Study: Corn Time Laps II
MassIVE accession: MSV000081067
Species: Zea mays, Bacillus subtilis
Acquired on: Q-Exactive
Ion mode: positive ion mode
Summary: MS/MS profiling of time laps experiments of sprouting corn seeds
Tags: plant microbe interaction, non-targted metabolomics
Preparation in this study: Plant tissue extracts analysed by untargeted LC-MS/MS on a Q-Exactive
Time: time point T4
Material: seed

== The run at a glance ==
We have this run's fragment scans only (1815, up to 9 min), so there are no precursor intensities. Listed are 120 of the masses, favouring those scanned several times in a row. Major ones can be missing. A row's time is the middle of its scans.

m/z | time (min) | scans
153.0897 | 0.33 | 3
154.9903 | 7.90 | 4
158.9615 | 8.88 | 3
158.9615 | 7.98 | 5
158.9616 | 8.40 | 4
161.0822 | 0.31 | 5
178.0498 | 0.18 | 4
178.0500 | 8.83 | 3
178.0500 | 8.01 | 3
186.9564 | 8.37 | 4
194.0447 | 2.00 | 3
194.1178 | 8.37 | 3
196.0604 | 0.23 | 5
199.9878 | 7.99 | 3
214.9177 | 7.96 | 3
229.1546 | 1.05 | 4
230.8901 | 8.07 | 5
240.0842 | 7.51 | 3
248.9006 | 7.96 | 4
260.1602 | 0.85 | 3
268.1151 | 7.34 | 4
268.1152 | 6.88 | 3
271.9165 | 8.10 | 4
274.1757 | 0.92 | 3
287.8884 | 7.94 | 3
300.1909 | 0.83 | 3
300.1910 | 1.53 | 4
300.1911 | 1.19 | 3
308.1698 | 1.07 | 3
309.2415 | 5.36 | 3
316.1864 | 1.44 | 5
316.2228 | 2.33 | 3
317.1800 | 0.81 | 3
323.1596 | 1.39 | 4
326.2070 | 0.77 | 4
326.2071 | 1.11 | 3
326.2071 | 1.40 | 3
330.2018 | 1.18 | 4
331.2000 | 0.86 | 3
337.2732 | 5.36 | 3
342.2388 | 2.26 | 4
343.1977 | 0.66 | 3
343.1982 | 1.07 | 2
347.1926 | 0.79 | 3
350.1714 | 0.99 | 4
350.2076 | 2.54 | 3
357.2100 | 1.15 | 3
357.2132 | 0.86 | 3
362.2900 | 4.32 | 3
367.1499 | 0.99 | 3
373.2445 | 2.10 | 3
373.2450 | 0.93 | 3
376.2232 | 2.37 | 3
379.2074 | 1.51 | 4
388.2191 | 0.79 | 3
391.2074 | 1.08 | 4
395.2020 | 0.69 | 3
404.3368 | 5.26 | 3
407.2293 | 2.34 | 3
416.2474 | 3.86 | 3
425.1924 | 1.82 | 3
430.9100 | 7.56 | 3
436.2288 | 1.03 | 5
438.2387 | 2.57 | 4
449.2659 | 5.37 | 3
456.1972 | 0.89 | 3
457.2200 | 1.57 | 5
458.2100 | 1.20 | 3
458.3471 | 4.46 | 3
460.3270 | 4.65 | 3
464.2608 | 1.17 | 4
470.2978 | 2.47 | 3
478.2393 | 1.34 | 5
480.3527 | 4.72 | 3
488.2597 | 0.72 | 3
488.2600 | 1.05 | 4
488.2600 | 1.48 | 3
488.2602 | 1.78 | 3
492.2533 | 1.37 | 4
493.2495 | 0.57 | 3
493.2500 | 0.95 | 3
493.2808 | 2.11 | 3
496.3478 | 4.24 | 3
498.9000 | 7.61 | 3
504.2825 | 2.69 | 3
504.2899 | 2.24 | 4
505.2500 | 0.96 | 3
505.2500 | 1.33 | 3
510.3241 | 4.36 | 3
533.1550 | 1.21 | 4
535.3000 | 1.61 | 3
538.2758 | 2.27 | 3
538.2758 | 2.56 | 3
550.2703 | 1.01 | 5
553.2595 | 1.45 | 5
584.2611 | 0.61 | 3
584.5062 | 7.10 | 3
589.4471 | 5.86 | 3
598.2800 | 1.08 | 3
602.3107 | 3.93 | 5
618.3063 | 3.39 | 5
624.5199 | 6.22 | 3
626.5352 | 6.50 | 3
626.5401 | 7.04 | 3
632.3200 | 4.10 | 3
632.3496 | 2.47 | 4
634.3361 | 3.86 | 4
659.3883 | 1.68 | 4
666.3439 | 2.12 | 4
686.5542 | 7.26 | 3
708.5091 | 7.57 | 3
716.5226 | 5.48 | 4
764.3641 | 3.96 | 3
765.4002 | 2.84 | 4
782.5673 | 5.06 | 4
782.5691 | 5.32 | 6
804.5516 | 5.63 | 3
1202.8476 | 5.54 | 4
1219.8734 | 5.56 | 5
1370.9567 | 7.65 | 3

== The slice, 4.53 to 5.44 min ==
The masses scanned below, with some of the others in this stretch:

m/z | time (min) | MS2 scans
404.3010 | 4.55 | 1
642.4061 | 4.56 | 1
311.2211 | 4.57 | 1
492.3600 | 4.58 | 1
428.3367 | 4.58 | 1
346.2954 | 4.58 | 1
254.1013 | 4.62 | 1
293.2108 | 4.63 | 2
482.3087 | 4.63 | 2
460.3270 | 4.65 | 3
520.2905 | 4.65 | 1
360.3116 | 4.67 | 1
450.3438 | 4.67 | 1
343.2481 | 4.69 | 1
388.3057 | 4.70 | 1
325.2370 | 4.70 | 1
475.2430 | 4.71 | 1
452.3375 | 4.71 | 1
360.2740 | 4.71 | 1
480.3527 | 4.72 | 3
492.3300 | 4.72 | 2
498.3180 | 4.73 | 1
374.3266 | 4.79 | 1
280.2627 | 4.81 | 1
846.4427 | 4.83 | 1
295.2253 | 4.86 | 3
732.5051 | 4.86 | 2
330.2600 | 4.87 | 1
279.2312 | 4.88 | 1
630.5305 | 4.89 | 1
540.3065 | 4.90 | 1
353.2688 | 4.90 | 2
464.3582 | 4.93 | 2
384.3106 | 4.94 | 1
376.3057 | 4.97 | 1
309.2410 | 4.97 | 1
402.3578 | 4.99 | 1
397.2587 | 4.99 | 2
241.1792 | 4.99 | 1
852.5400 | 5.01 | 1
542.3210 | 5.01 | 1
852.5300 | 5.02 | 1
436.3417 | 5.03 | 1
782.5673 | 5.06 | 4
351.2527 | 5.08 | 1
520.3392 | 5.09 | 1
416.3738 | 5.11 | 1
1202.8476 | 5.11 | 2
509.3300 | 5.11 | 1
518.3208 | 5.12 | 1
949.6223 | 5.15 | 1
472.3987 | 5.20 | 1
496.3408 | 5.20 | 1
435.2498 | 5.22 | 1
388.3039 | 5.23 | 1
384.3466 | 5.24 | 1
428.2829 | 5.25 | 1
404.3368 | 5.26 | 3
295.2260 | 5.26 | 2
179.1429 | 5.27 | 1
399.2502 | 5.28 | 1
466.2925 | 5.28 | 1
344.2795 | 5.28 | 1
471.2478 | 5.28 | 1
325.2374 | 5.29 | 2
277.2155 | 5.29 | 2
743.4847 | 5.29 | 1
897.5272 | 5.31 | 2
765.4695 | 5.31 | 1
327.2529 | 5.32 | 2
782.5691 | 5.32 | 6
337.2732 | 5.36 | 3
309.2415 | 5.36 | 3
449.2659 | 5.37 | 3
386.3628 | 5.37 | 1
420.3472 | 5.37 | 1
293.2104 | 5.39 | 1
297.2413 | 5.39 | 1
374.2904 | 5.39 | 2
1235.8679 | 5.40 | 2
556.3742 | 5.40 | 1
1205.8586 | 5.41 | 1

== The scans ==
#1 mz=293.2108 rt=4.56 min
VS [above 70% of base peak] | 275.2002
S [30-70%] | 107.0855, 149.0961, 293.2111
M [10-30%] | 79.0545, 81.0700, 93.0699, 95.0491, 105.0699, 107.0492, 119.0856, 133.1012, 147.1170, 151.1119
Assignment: The ion is C18H29O3+. Likely class: Fatty Acyls.
Annotated peaks: m/z 293.2111 C18H29O3+ (precursor) | m/z 275.2002 C18H27O2+ (loss of H2O) | m/z 151.1119 C10H15O+ | m/z 149.0961 C10H13O+ | m/z 147.1170 C11H15+ | m/z 133.1012 C10H13+ | m/z 119.0856 C9H11+ | m/z 107.0855 C8H11+ | m/z 107.0492 C7H7O+ | m/z 105.0699 C8H9+ | m/z 95.0491 C6H7O+ | m/z 93.0699 C7H9+ | m/z 81.0700 C6H9+ | m/z 79.0545 C6H7+

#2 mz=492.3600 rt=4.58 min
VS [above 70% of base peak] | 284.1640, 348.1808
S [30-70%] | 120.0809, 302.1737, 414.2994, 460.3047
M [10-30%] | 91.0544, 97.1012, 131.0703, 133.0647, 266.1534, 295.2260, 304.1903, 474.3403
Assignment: Fragments with one fitting formula: 131.0703 C6H11O3+, 120.0809 C8H10N+, 97.1012 C7H13+, 91.0544 C7H7+. No formula scored well. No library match.

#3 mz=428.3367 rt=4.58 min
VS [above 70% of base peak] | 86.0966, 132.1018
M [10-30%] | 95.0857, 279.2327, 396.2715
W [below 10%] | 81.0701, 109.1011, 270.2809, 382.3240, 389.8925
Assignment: C24H46NO5+; most likely C24H45NO5 as [M+H]+. No structure assigned. Likely class: Carboxylic acids and derivatives.
Possible structures for C24H45NO5 [M+H]+ (probability): CC(C)CC(NC(=O)CCCCCCCC1OC1CCCCCCCCO)C(=O)O (in silico) 7% | CC(C)CC(NC(=O)CCCCCCCCCCCCCCCCC(=O)O)C(=O)O (in silico) 4% | none of these 89%
Annotated peaks: m/z 279.2327 C18H31O2+ | m/z 132.1018 C6H14NO2+ | m/z 109.1011 C8H13+ | m/z 95.0857 C7H11+ | m/z 86.0966 C5H12N+ | m/z 81.0701 C6H9+

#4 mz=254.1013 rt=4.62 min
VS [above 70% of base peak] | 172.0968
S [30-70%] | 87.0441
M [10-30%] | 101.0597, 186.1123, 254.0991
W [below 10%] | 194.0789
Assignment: Tentatively 2-[acetyl(2-acetyloxyethyl)amino]ethyl acetate, CC(=O)OCCN(CCOC(C)=O)C(C)=O (C10H17NO5, [M+Na]+). Likely class: Carboxylic acids and derivatives.
Possible structures for C10H17NO5 [M+Na]+ (probability): 2-[acetyl(2-acetyloxyethyl)amino]ethyl acetate, CC(=O)OCCN(CCOC(C)=O)C(C)=O 65% | none of these 35%
Annotated peaks: m/z 254.0991 C10H17NNaO5+ (precursor) | m/z 194.0789 C8H13NNaO3+ (loss of C2H4O2) | m/z 186.1123 C9H16NO3+ (loss of CHNaO2) | m/z 172.0968 C8H14NO3+ (loss of C2H3NaO2) | m/z 101.0597 C5H9O2+ | m/z 87.0441 C4H7O2+

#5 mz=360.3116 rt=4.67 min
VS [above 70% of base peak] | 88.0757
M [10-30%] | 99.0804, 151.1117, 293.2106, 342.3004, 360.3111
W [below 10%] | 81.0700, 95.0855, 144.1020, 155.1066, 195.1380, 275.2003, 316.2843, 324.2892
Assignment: Ion formula probably C20H42NO4+.
Annotated peaks: m/z 360.3111 C20H42NO4+ (precursor) | m/z 342.3004 C20H40NO3+ (loss of H2O) | m/z 324.2892 C20H38NO2+ (loss of 2 H2O) | m/z 316.2843 C18H38NO3+ (loss of C2H4O) | m/z 195.1380 C12H19O2+ | m/z 155.1066 C9H15O2+ | m/z 151.1117 C10H15O+ | m/z 144.1020 C7H14NO2+ | m/z 99.0804 C6H11O+ | m/z 95.0855 C7H11+ | m/z 88.0757 C4H10NO+ | m/z 81.0700 C6H9+

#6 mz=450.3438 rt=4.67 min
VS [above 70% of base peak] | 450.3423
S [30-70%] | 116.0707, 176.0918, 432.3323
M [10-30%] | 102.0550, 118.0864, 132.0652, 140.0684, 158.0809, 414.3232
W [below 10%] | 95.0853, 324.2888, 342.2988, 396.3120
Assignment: C23H48NO7+; most likely C23H47NO7 as [M+H]+. No structure assigned.
Annotated peaks: m/z 450.3423 C23H48NO7+ (precursor) | m/z 432.3323 C23H46NO6+ (loss of H2O) | m/z 414.3232 C23H44NO5+ (loss of 2 H2O) | m/z 396.3120 C23H42NO4+ (loss of 3 H2O) | m/z 342.2988 C20H40NO3+ | m/z 324.2888 C20H38NO2+ | m/z 176.0918 C7H14NO4+ | m/z 158.0809 C7H12NO3+ | m/z 132.0652 C5H10NO3+ | m/z 118.0864 C5H12NO2+ | m/z 116.0707 C5H10NO2+ | m/z 102.0550 C4H8NO2+ | m/z 95.0853 C7H11+

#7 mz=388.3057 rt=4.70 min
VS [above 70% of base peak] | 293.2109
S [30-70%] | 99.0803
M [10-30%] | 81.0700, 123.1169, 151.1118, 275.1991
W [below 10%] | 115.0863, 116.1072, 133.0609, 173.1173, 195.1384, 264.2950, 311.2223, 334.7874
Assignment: Ion formula probably C21H42NO5+.
Annotated peaks: m/z 311.2223 C18H31O4+ | m/z 293.2109 C18H29O3+ | m/z 195.1384 C12H19O2+ | m/z 173.1173 C9H17O3+ | m/z 151.1118 C10H15O+ | m/z 123.1169 C9H15+ | m/z 116.1072 C6H14NO+ | m/z 99.0803 C6H11O+ | m/z 81.0700 C6H9+

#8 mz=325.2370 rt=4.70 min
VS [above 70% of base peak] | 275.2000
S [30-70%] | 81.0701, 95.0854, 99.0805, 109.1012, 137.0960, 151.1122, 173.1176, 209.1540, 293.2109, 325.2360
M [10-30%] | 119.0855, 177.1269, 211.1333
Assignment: A weak lead: FA 18:3;O2 methyl ester, C19H32O4, [M+H]+.
Annotated peaks: m/z 325.2360 C19H33O4+ (precursor) | m/z 293.2109 C18H29O3+ (loss of CH4O) | m/z 275.2000 C18H27O2+ | m/z 211.1333 C12H19O3+ | m/z 209.1540 C13H21O2+ | m/z 177.1269 C12H17O+ | m/z 173.1176 C9H17O3+ | m/z 151.1122 C10H15O+ | m/z 137.0960 C9H13O+ | m/z 119.0855 C9H11+ | m/z 109.1012 C8H13+ | m/z 99.0805 C6H11O+ | m/z 95.0854 C7H11+ | m/z 81.0701 C6H9+

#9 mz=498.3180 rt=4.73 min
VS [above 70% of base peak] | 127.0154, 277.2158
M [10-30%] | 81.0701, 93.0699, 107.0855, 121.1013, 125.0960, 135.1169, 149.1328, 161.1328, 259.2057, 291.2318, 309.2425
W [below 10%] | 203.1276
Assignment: Fragments with one fitting formula: 161.1328 C12H17+, 149.1328 C11H17+, 135.1169 C10H15+, 125.0960 C8H13O+, 121.1013 C9H13+, 107.0855 C8H11+, 93.0699 C7H9+, 81.0701 C6H9+. Ranked ion formulas (unconfirmed): C23H49NO8P+ 0.37. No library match.

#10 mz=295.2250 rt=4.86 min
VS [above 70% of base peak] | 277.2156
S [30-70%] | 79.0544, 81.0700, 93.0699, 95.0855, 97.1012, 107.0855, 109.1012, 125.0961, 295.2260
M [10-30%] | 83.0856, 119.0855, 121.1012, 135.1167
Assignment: The ion is C18H31O3+.
Annotated peaks: m/z 295.2260 C18H31O3+ (precursor) | m/z 277.2156 C18H29O2+ (loss of H2O) | m/z 135.1167 C10H15+ | m/z 125.0961 C8H13O+ | m/z 121.1012 C9H13+ | m/z 119.0855 C9H11+ | m/z 109.1012 C8H13+ | m/z 107.0855 C8H11+ | m/z 97.1012 C7H13+ | m/z 95.0855 C7H11+ | m/z 93.0699 C7H9+ | m/z 83.0856 C6H11+ | m/z 81.0700 C6H9+ | m/z 79.0544 C6H7+

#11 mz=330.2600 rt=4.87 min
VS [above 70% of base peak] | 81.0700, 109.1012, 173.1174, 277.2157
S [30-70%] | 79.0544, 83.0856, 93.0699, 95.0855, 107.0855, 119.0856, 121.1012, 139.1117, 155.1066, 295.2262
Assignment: Fragments with one fitting formula: 121.1012 C9H13+, 119.0856 C9H11+, 109.1012 C8H13+, 107.0855 C8H11+, 95.0855 C7H11+, 93.0699 C7H9+, 83.0856 C6H11+, 81.0700 C6H9+, 79.0544 C6H7+. No formula scored well. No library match.

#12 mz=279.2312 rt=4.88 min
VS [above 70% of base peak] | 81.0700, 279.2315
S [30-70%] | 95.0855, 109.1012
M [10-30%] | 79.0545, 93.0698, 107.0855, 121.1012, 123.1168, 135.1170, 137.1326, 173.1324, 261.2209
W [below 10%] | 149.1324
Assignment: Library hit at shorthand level: FA 18:3 | C18H30O2 | [M+H]+. Double-bond position and branching are not determined. (fatty acid).
Annotated peaks: m/z 279.2315 C18H31O2+ (precursor) | m/z 261.2209 C18H29O+ (loss of H2O) | m/z 149.1324 C11H17+ | m/z 137.1326 C10H17+ | m/z 135.1170 C10H15+ | m/z 123.1168 C9H15+ | m/z 121.1012 C9H13+ | m/z 109.1012 C8H13+ | m/z 107.0855 C8H11+ | m/z 95.0855 C7H11+ | m/z 93.0698 C7H9+ | m/z 81.0700 C6H9+ | m/z 79.0545 C6H7+

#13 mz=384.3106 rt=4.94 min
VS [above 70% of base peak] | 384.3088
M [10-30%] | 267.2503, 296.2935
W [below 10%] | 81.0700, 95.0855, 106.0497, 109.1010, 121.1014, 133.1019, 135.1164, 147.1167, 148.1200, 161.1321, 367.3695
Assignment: Ion formula probably C22H42NO4+.
Annotated peaks: m/z 384.3088 C22H42NO4+ (precursor) | m/z 296.2935 C19H38NO+ (loss of C3H4O3) | m/z 161.1321 C12H17+ | m/z 147.1167 C11H15+ | m/z 135.1164 C10H15+ | m/z 133.1019 C10H13+ | m/z 121.1014 C9H13+ | m/z 109.1010 C8H13+ | m/z 106.0497 C3H8NO3+ | m/z 95.0855 C7H11+ | m/z 81.0700 C6H9+

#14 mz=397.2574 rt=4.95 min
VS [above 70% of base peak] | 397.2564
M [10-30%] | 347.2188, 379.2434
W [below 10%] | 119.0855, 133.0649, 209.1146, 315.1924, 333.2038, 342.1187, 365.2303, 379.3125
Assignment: Losses from the precursor: CH4O to 365.2303. Fragments with one fitting formula: 119.0855 C9H11+. No formula scored well. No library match.

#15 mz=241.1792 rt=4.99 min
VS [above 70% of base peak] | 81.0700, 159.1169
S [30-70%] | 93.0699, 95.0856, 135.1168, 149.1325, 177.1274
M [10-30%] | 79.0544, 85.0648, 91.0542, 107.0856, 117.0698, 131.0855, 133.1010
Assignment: A weak lead: FA 12:2;O ethyl ester, C14H24O3, [M+H]+.
Annotated peaks: m/z 177.1274 C12H17O+ | m/z 159.1169 C12H15+ | m/z 149.1325 C11H17+ (loss of C3H8O3) | m/z 135.1168 C10H15+ | m/z 131.0855 C10H11+ | m/z 117.0698 C9H9+ | m/z 107.0856 C8H11+ | m/z 95.0856 C7H11+ | m/z 93.0699 C7H9+ | m/z 91.0542 C7H7+ | m/z 85.0648 C5H9O+ | m/z 81.0700 C6H9+ | m/z 79.0544 C6H7+

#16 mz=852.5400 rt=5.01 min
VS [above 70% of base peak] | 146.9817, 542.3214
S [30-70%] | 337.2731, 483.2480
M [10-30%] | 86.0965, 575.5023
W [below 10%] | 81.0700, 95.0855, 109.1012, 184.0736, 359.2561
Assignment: Ion formula probably C44H80NNaO11P+.
Annotated peaks: m/z 483.2480 C23H41NaO7P+ | m/z 359.2561 C21H36NaO3+ | m/z 337.2731 C21H37O3+ | m/z 146.9817 C2H5NaO4P+ | m/z 109.1012 C8H13+ | m/z 95.0855 C7H11+ | m/z 86.0965 C5H12N+ | m/z 81.0700 C6H9+

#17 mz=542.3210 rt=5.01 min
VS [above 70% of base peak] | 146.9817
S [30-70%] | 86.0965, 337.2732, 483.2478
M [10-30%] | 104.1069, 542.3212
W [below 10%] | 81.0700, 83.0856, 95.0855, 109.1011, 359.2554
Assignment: C26H50NNaO7P+; most likely C26H50NO7P as [M+Na]+. No structure assigned. Likely class: Glycerophospholipids.
Annotated peaks: m/z 542.3212 C26H50NNaO7P+ (precursor) | m/z 483.2478 C23H41NaO7P+ (loss of C3H9N) | m/z 359.2554 C21H36NaO3+ | m/z 337.2732 C21H37O3+ | m/z 146.9817 C2H5NaO4P+ | m/z 109.1011 C8H13+ | m/z 104.1069 C5H14NO+ | m/z 95.0855 C7H11+ | m/z 86.0965 C5H12N+ | m/z 83.0856 C6H11+ | m/z 81.0700 C6H9+

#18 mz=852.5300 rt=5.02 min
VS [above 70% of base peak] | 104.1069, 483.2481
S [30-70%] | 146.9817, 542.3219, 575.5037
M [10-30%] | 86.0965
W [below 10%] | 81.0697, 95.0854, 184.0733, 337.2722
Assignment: Fragments with one fitting formula: 104.1069 C5H14NO+, 95.0854 C7H11+, 86.0965 C5H12N+, 81.0697 C6H9+. No formula scored well. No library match.

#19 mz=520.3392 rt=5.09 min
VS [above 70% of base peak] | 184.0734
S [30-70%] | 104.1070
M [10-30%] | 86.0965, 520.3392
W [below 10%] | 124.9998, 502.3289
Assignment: Comes out with scan 17, and the two masses fit one molecule, C26H50NO7P, as [M+Na]+ there and [M+H]+ here. lysophosphatidylcholine; LPC 18:2; C26H50NO7P; [M+H]+.
Annotated peaks: m/z 520.3392 C26H51NO7P+ (precursor) | m/z 502.3289 C26H49NO6P+ (loss of H2O) | m/z 184.0734 C5H15NO4P+ | m/z 124.9998 C2H6O4P+ | m/z 104.1070 C5H14NO+ | m/z 86.0965 C5H12N+

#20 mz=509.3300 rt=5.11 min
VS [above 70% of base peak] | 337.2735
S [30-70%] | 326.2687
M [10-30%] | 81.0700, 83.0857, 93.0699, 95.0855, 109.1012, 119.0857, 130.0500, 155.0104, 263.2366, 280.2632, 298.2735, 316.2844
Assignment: Fragments with one fitting formula: 130.0500 C5H8NO3+, 119.0857 C9H11+, 109.1012 C8H13+, 95.0855 C7H11+, 93.0699 C7H9+, 83.0857 C6H11+, 81.0700 C6H9+. No formula scored well. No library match.

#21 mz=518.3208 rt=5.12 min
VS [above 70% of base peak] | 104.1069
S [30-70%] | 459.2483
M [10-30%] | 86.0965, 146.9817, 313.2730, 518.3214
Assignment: Lipid LPC 16:0 (C24H50NO7P, [M+Na]+), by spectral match. Class: lysophosphatidylcholine.
Annotated peaks: m/z 518.3214 C24H50NNaO7P+ (precursor) | m/z 459.2483 C21H41NaO7P+ (loss of C3H9N) | m/z 313.2730 C19H37O3+ | m/z 146.9817 C2H5NaO4P+ | m/z 104.1069 C5H14NO+ | m/z 86.0965 C5H12N+

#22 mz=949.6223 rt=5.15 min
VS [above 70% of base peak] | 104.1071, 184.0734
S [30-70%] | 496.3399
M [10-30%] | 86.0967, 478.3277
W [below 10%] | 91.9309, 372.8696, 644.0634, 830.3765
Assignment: Fragments with one fitting formula: 104.1071 C5H14NO+, 86.0967 C5H12N+. No formula scored well. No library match.

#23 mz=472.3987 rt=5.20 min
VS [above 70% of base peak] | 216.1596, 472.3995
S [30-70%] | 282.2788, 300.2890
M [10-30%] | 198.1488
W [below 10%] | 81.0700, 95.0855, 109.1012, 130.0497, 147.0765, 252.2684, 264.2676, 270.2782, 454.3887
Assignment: A weak lead: Cer 27:1;O4, C27H53NO5, [M+H]+.
Annotated peaks: m/z 472.3995 C27H54NO5+ (precursor) | m/z 454.3887 C27H52NO4+ (loss of H2O) | m/z 300.2890 C18H38NO2+ | m/z 282.2788 C18H36NO+ | m/z 270.2782 C17H36NO+ | m/z 264.2676 C18H34N+ | m/z 252.2684 C17H34N+ | m/z 216.1596 C11H22NO3+ | m/z 198.1488 C11H20NO2+ | m/z 130.0497 C5H8NO3+ | m/z 109.1012 C8H13+ | m/z 95.0855 C7H11+ | m/z 81.0700 C6H9+

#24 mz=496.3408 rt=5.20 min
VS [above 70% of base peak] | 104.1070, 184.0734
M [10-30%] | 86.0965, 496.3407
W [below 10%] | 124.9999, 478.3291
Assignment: Fragments are those of a lysophosphatidylcholine. Mass fits LPC 16:0, C24H50NO7P, as [M+H]+.
Annotated peaks: m/z 496.3407 C24H51NO7P+ (precursor) | m/z 478.3291 C24H49NO6P+ (loss of H2O) | m/z 184.0734 C5H15NO4P+ | m/z 124.9999 C2H6O4P+ | m/z 104.1070 C5H14NO+ | m/z 86.0965 C5H12N+

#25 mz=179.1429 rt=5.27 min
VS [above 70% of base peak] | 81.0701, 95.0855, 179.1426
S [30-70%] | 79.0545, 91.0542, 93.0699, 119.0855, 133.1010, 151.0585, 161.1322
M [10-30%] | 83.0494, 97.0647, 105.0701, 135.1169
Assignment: The ion is C12H19O+.
Annotated peaks: m/z 179.1426 C12H19O+ (precursor) | m/z 161.1322 C12H17+ (loss of H2O) | m/z 135.1169 C10H15+ (loss of C2H4O) | m/z 133.1010 C10H13+ (loss of C2H6O) | m/z 119.0855 C9H11+ (loss of C3H8O) | m/z 105.0701 C8H9+ (loss of C4H10O) | m/z 97.0647 C6H9O+ (loss of C6H10) | m/z 95.0855 C7H11+ (loss of C5H8O) | m/z 93.0699 C7H9+ (loss of C5H10O) | m/z 91.0542 C7H7+ (loss of C5H12O) | m/z 83.0494 C5H7O+ (loss of C7H12) | m/z 81.0701 C6H9+ (loss of C6H10O) | m/z 79.0545 C6H7+

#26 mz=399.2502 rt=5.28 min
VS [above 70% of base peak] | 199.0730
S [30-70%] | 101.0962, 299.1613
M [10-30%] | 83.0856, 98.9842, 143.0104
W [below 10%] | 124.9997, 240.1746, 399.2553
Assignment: Putatively Tri(butoxyethyl)phosphate (C18H39O7P, [M+H]+): C(COCCCC)OP(=O)(OCCOCCCC)OCCOCCCC. Compound class: Organic phosphoric acids and derivatives.
Annotated peaks: m/z 399.2553 C18H40O7P+ (precursor) | m/z 299.1613 C12H28O6P+ (*OP(=O)(OCCOCCCC)OCCOCCCC) | m/z 199.0730 C6H16O5P+ | m/z 143.0104 C2H8O5P+ | m/z 124.9997 C2H6O4P+ | m/z 101.0962 C6H13O+ (*CCOCCCC) | m/z 98.9842 H4O4P+ | m/z 83.0856 C6H11+

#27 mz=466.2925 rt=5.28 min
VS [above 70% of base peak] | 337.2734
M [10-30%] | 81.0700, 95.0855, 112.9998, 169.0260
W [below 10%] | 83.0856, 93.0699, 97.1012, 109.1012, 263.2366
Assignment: [M+NH4]+ of C22H41O7P; a weak lead is CCCCCC=CCC=CCCCCCCCC(=O)OCC(O)COP(=O)(O)OC or something close to it. Likely class: Glycerophospholipids.
Annotated peaks: m/z 337.2734 C21H37O3+ | m/z 263.2366 C18H31O+ | m/z 169.0260 C4H10O5P+ | m/z 112.9998 CH6O4P+ | m/z 109.1012 C8H13+ | m/z 97.1012 C7H13+ | m/z 95.0855 C7H11+ | m/z 93.0699 C7H9+ | m/z 83.0856 C6H11+ | m/z 81.0700 C6H9+

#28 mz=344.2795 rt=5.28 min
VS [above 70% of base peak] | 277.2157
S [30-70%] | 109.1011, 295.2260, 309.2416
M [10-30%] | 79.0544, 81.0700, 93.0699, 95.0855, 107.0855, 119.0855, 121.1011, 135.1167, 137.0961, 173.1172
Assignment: The ion is C19H38NO4+. Likely class: Fatty Acyls.
Annotated peaks: m/z 309.2416 C19H33O3+ (loss of H2O + NH3) | m/z 295.2260 C18H31O3+ | m/z 277.2157 C18H29O2+ | m/z 173.1172 C9H17O3+ | m/z 137.0961 C9H13O+ | m/z 135.1167 C10H15+ | m/z 121.1011 C9H13+ | m/z 119.0855 C9H11+ | m/z 109.1011 C8H13+ | m/z 107.0855 C8H11+ | m/z 95.0855 C7H11+ | m/z 93.0699 C7H9+ | m/z 81.0700 C6H9+ | m/z 79.0544 C6H7+

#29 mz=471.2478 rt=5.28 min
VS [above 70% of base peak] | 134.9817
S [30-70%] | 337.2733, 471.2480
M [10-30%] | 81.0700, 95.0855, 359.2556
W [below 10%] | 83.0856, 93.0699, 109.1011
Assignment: Appears at about the same time as scan 27, and the two masses fit one molecule, C22H41O7P, as [M+NH4]+ there and [M+Na]+ here. So this ion is probably C22H41NaO7P+.
Possible structures for C22H41O7P [M+Na]+ (probability): CCCCCC=CCC=CCCCCCCCC(=O)OCC(O)COP(=O)(O)OC 43% | CCCCCC=CCC=CCCCCCCCC(=O)OC(CO)COP(=O)(O)OC (in silico) 6% | none of these 51%
Annotated peaks: m/z 471.2480 C22H41NaO7P+ (precursor) | m/z 359.2556 C21H36NaO3+ | m/z 337.2733 C21H37O3+ | m/z 134.9817 CH5NaO4P+ | m/z 109.1011 C8H13+ | m/z 95.0855 C7H11+ | m/z 93.0699 C7H9+ | m/z 83.0856 C6H11+ | m/z 81.0700 C6H9+

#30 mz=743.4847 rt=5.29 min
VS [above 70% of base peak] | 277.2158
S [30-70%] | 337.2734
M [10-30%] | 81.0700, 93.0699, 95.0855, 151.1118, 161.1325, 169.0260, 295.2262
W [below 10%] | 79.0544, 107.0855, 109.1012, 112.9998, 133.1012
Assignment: Ranked ion formulas (unconfirmed): C40H72O10P+ 0.68; C45H68NaO7+ 0.10. If right, neutral C40H71O10P, [M+H]+. If C40H72O10P+: assigned ions: 337.2734 C21H37O3+, 295.2262 C18H31O3+, 277.2158 C18H29O2+, 169.0260 C4H10O5P+, 161.1325 C12H17+, 151.1118 C10H15O+, 133.1012 C10H13+, 112.9998 CH6O4P+, 109.1012 C8H13+, 107.0855 C8H11+, 95.0855 C7H11+, 93.0699 C7H9+, 81.0700 C6H9+, 79.0544 C6H7+. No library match.

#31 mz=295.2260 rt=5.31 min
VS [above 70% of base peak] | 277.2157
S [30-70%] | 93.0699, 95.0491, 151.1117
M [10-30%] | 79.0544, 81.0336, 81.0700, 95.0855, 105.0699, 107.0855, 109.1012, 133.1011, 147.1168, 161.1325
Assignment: The ion is C18H31O3+. Likely class: Fatty Acyls.
Annotated peaks: m/z 277.2157 C18H29O2+ (loss of H2O) | m/z 161.1325 C12H17+ | m/z 151.1117 C10H15O+ | m/z 147.1168 C11H15+ | m/z 133.1011 C10H13+ | m/z 109.1012 C8H13+ | m/z 107.0855 C8H11+ | m/z 105.0699 C8H9+ | m/z 95.0855 C7H11+ | m/z 95.0491 C6H7O+ | m/z 93.0699 C7H9+ | m/z 81.0700 C6H9+ | m/z 81.0336 C5H5O+ | m/z 79.0544 C6H7+

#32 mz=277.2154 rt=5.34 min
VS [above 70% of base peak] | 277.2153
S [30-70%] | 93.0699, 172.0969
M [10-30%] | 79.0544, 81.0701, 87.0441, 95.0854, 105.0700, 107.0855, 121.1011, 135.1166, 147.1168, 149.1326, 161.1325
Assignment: The ion is C18H29O2+.
Annotated peaks: m/z 277.2153 C18H29O2+ (precursor) | m/z 161.1325 C12H17+ | m/z 149.1326 C11H17+ | m/z 147.1168 C11H15+ | m/z 135.1166 C10H15+ | m/z 121.1011 C9H13+ | m/z 107.0855 C8H11+ | m/z 105.0700 C8H9+ | m/z 95.0854 C7H11+ | m/z 93.0699 C7H9+ | m/z 87.0441 C4H7O2+ | m/z 81.0701 C6H9+ | m/z 79.0544 C6H7+

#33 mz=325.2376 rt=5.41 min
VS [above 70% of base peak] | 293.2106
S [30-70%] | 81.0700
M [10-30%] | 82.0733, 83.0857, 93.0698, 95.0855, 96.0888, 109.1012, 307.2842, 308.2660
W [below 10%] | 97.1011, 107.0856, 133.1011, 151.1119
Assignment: C19H33O4+; most likely C19H32O4 as [M+H]+. No structure assigned.
Annotated peaks: m/z 293.2106 C18H29O3+ (loss of CH4O) | m/z 151.1119 C10H15O+ | m/z 133.1011 C10H13+ | m/z 109.1012 C8H13+ | m/z 107.0856 C8H11+ | m/z 97.1011 C7H13+ | m/z 95.0855 C7H11+ | m/z 93.0698 C7H9+ | m/z 83.0857 C6H11+ | m/z 81.0700 C6H9+

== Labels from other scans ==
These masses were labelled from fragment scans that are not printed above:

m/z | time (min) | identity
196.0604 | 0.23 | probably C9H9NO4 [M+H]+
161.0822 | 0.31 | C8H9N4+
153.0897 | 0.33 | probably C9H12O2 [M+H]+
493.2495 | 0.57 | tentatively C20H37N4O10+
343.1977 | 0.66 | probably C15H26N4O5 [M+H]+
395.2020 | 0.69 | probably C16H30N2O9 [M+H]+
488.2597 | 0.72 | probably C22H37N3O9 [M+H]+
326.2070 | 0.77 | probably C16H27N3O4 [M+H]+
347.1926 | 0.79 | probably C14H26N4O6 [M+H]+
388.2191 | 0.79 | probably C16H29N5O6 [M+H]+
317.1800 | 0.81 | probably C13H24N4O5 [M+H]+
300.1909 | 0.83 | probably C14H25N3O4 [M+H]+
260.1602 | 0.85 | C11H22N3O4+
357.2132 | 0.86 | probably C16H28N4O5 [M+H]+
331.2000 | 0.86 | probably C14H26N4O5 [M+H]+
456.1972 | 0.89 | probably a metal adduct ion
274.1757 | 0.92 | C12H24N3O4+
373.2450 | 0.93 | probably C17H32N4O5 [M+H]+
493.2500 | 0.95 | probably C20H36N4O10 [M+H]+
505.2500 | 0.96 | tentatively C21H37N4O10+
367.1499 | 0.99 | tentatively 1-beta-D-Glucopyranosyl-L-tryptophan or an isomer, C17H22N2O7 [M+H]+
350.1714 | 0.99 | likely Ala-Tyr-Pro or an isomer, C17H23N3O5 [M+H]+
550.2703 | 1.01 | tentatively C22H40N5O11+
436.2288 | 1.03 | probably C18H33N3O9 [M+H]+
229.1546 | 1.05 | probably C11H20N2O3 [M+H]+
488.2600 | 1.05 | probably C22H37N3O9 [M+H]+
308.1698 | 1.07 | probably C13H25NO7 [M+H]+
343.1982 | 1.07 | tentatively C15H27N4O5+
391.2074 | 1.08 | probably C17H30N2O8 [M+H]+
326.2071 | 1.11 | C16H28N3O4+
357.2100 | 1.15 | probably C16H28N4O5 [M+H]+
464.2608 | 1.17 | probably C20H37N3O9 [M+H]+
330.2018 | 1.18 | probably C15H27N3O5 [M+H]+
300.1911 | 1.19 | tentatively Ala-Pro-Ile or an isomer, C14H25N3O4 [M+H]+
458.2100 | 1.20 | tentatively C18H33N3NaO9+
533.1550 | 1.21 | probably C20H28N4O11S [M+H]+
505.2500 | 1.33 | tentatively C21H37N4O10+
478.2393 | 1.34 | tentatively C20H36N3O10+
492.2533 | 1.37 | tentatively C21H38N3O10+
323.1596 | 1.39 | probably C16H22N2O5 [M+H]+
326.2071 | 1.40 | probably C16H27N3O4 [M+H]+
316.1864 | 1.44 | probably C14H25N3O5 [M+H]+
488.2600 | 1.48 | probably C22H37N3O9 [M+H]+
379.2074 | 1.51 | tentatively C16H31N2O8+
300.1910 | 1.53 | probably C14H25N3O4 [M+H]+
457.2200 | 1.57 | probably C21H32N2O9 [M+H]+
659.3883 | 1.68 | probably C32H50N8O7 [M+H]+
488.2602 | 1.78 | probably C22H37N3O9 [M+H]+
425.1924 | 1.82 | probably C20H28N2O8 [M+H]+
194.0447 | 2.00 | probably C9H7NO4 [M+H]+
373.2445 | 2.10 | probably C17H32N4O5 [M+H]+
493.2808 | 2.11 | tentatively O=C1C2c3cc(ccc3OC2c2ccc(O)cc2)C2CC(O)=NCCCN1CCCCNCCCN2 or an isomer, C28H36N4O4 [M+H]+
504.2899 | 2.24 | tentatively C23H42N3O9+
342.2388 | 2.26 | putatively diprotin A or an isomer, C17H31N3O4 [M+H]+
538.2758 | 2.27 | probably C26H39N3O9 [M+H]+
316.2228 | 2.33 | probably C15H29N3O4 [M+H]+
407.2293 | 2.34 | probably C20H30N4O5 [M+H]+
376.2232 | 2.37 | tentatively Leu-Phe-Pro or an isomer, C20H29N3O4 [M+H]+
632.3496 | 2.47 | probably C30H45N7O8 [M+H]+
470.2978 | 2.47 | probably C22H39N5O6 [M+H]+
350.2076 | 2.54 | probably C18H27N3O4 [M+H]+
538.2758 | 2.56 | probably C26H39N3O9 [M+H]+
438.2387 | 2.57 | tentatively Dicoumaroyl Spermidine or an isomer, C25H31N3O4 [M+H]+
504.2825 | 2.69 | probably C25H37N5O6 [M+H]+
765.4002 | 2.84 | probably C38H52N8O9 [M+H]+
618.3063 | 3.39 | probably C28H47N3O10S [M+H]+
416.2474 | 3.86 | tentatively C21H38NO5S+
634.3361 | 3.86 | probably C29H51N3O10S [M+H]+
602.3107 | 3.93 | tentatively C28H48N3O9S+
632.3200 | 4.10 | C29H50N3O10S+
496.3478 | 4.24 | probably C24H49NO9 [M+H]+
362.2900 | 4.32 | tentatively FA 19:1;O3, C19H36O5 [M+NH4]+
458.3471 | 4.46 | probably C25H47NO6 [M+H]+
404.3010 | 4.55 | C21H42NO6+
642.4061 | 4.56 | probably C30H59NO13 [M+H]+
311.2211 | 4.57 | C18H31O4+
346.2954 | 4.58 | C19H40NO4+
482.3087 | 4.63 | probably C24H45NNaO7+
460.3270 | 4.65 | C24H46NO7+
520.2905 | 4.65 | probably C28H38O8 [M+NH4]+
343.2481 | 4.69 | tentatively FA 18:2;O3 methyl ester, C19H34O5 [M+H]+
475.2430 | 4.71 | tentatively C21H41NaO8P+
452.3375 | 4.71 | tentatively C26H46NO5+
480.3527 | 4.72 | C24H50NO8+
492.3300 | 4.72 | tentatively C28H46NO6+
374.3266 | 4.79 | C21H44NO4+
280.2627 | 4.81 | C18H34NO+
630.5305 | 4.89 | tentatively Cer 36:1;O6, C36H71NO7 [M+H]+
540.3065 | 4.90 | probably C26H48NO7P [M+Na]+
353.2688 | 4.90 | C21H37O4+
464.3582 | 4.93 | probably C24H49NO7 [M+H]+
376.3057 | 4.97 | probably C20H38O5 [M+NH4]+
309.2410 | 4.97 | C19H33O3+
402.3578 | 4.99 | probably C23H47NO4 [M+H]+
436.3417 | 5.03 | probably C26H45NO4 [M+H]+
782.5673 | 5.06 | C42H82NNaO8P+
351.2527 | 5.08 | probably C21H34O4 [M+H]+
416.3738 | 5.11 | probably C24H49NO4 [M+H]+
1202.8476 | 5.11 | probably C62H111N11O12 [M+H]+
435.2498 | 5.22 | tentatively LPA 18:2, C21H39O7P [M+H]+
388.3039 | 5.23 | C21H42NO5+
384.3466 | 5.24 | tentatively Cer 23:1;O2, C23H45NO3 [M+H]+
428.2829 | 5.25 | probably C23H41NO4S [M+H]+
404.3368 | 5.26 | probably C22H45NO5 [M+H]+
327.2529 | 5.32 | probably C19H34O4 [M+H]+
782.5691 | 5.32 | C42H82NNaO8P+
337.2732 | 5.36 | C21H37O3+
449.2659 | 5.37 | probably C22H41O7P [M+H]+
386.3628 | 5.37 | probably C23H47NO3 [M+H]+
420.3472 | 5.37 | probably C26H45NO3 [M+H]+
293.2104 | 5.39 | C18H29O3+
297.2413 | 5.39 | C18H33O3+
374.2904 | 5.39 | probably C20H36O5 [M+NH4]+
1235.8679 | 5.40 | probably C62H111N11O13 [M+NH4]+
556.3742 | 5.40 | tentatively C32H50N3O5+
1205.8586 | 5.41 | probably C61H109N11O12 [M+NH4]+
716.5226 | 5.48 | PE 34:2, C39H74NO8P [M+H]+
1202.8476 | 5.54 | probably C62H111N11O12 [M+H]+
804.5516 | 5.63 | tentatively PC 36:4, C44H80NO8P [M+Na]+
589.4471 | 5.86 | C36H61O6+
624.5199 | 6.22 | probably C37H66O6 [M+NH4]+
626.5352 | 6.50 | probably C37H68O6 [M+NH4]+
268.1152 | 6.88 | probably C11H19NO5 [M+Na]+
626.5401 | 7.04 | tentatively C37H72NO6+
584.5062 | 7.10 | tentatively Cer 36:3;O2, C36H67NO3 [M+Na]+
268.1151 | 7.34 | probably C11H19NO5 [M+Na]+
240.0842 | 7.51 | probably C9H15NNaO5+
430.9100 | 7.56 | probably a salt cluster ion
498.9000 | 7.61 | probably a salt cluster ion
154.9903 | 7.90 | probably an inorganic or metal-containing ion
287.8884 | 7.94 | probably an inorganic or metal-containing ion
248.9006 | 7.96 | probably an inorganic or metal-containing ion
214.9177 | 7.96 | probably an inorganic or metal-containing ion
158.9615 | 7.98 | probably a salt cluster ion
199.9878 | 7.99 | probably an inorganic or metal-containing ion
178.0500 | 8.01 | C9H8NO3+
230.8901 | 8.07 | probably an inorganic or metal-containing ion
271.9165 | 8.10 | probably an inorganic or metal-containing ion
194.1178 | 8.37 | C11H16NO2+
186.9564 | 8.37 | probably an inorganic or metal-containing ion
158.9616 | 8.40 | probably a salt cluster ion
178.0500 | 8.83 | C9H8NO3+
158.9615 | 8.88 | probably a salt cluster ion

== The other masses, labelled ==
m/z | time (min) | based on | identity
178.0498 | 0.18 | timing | probably [M+H-H2O]+ of the molecule that gives 196.0604 (C9H9NO4)
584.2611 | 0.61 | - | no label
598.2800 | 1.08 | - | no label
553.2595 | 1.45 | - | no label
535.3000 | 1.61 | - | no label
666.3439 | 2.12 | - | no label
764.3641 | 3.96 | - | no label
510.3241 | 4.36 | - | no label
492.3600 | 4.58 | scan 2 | no label
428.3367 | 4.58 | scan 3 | probably C24H45NO5 [M+H]+
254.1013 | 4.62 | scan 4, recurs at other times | tentatively 2-[acetyl(2-acetyloxyethyl)amino]ethyl acetate, C10H17NO5 [M+Na]+, usually a lab contaminant (perhaps background, or a peak's tail)
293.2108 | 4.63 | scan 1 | C18H29O3+
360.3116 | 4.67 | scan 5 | tentatively C20H42NO4+
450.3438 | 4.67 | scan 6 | probably C23H47NO7 [M+H]+
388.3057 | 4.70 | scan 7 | tentatively C21H42NO5+
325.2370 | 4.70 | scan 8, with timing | tentatively FA 18:3;O2 methyl ester, C19H32O4 [M+H]+, though it may just be [M+H-H2O]+ of the molecule that gives 343.2481 (tentatively FA 18:2;O3 methyl ester)
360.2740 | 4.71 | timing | probably [M+NH4]+ of the molecule that gives 343.2481 (tentatively FA 18:2;O3 methyl ester)
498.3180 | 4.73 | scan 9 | no label
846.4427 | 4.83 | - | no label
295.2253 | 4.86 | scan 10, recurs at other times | C18H31O3+ (perhaps background, or a peak's tail)
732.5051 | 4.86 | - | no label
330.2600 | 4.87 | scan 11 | no label
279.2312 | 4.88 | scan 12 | putatively FA 18:3, C18H30O2 [M+H]+
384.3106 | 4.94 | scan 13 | tentatively C22H42NO4+
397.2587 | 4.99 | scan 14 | no label
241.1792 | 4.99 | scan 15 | tentatively FA 12:2;O ethyl ester, C14H24O3 [M+H]+
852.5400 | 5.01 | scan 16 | tentatively C44H80NNaO11P+
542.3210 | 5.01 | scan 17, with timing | probably [M+Na]+ of the molecule that gives 520.3392 (LPC 18:2)
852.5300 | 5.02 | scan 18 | no label
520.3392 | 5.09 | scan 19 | LPC 18:2, C26H50NO7P [M+H]+
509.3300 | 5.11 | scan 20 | no label
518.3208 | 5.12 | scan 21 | putatively LPC 16:0, C24H50NO7P [M+Na]+
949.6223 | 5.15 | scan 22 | no label
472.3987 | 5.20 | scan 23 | tentatively Cer 27:1;O4, C27H53NO5 [M+H]+
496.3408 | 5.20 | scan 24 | LPC 16:0, C24H50NO7P [M+H]+
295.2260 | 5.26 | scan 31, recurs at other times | C18H31O3+ (perhaps background, or a peak's tail)
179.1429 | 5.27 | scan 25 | C12H19O+
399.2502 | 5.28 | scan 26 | putatively Tri(butoxyethyl)phosphate, C18H39O7P [M+H]+, usually a lab contaminant
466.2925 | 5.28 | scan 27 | tentatively CCCCCC=CCC=CCCCCCCCC(=O)OCC(O)COP(=O)(O)OC or an isomer, C22H41O7P [M+NH4]+
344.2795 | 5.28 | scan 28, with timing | probably [M+NH4]+ of the molecule that gives 327.2529 (C19H34O4)
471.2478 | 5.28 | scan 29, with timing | probably [M+Na]+ of the molecule that gives 466.2925 (tentatively CCCCCC=CCC=CCCCCCCCC(=O)OCC(O)COP(=O)(O)OC or an isomer)
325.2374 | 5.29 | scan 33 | probably C19H32O4 [M+H]+
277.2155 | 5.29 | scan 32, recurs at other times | C18H29O2+ (perhaps background, or a peak's tail)
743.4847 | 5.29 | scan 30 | no label
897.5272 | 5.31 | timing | probably [2M+H]+ of the molecule that gives 466.2925 (tentatively CCCCCC=CCC=CCCCCCCCC(=O)OCC(O)COP(=O)(O)OC or an isomer)
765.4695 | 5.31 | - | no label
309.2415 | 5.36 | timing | probably [M+H-H2O]+ of the molecule that gives 327.2529 (C19H34O4)
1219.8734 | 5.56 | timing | probably [M+NH4]+ of the molecule that gives 1202.8476 (C62H111N11O12)
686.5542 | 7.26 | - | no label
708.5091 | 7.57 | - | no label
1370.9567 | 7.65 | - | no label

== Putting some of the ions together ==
- At 0.23 min, 2 masses probably come from one molecule, C9H9NO4: 196.0604 [M+H]+ and 178.0498 [M+H-H2O]+.
- At 4.69 min, 2 masses probably come from one molecule, tentatively FA 18:2;O3 methyl ester (C19H34O5): 343.2481 [M+H]+ and 360.2740 [M+NH4]+.
- At 5.09 min, 2 masses probably come from one molecule, LPC 18:2 (C26H50NO7P): 520.3392 [M+H]+ and 542.3210 [M+Na]+.
- At 5.28 min, 3 masses probably come from one molecule, tentatively CCCCCC=CCC=CCCCCCCCC(=O)OCC(O)COP(=O)(O)OC or an isomer (C22H41O7P): 466.2925 [M+NH4]+, 471.2478 [M+Na]+ and 897.5272 [2M+H]+.
- At 5.32 min, 3 masses probably come from one molecule, C19H34O4: 327.2529 [M+H]+, 344.2795 [M+NH4]+ and 309.2415 [M+H-H2O]+.
- At 5.54 min, 2 masses probably come from one molecule, C62H111N11O12: 1202.8476 [M+H]+ and 1219.8734 [M+NH4]+.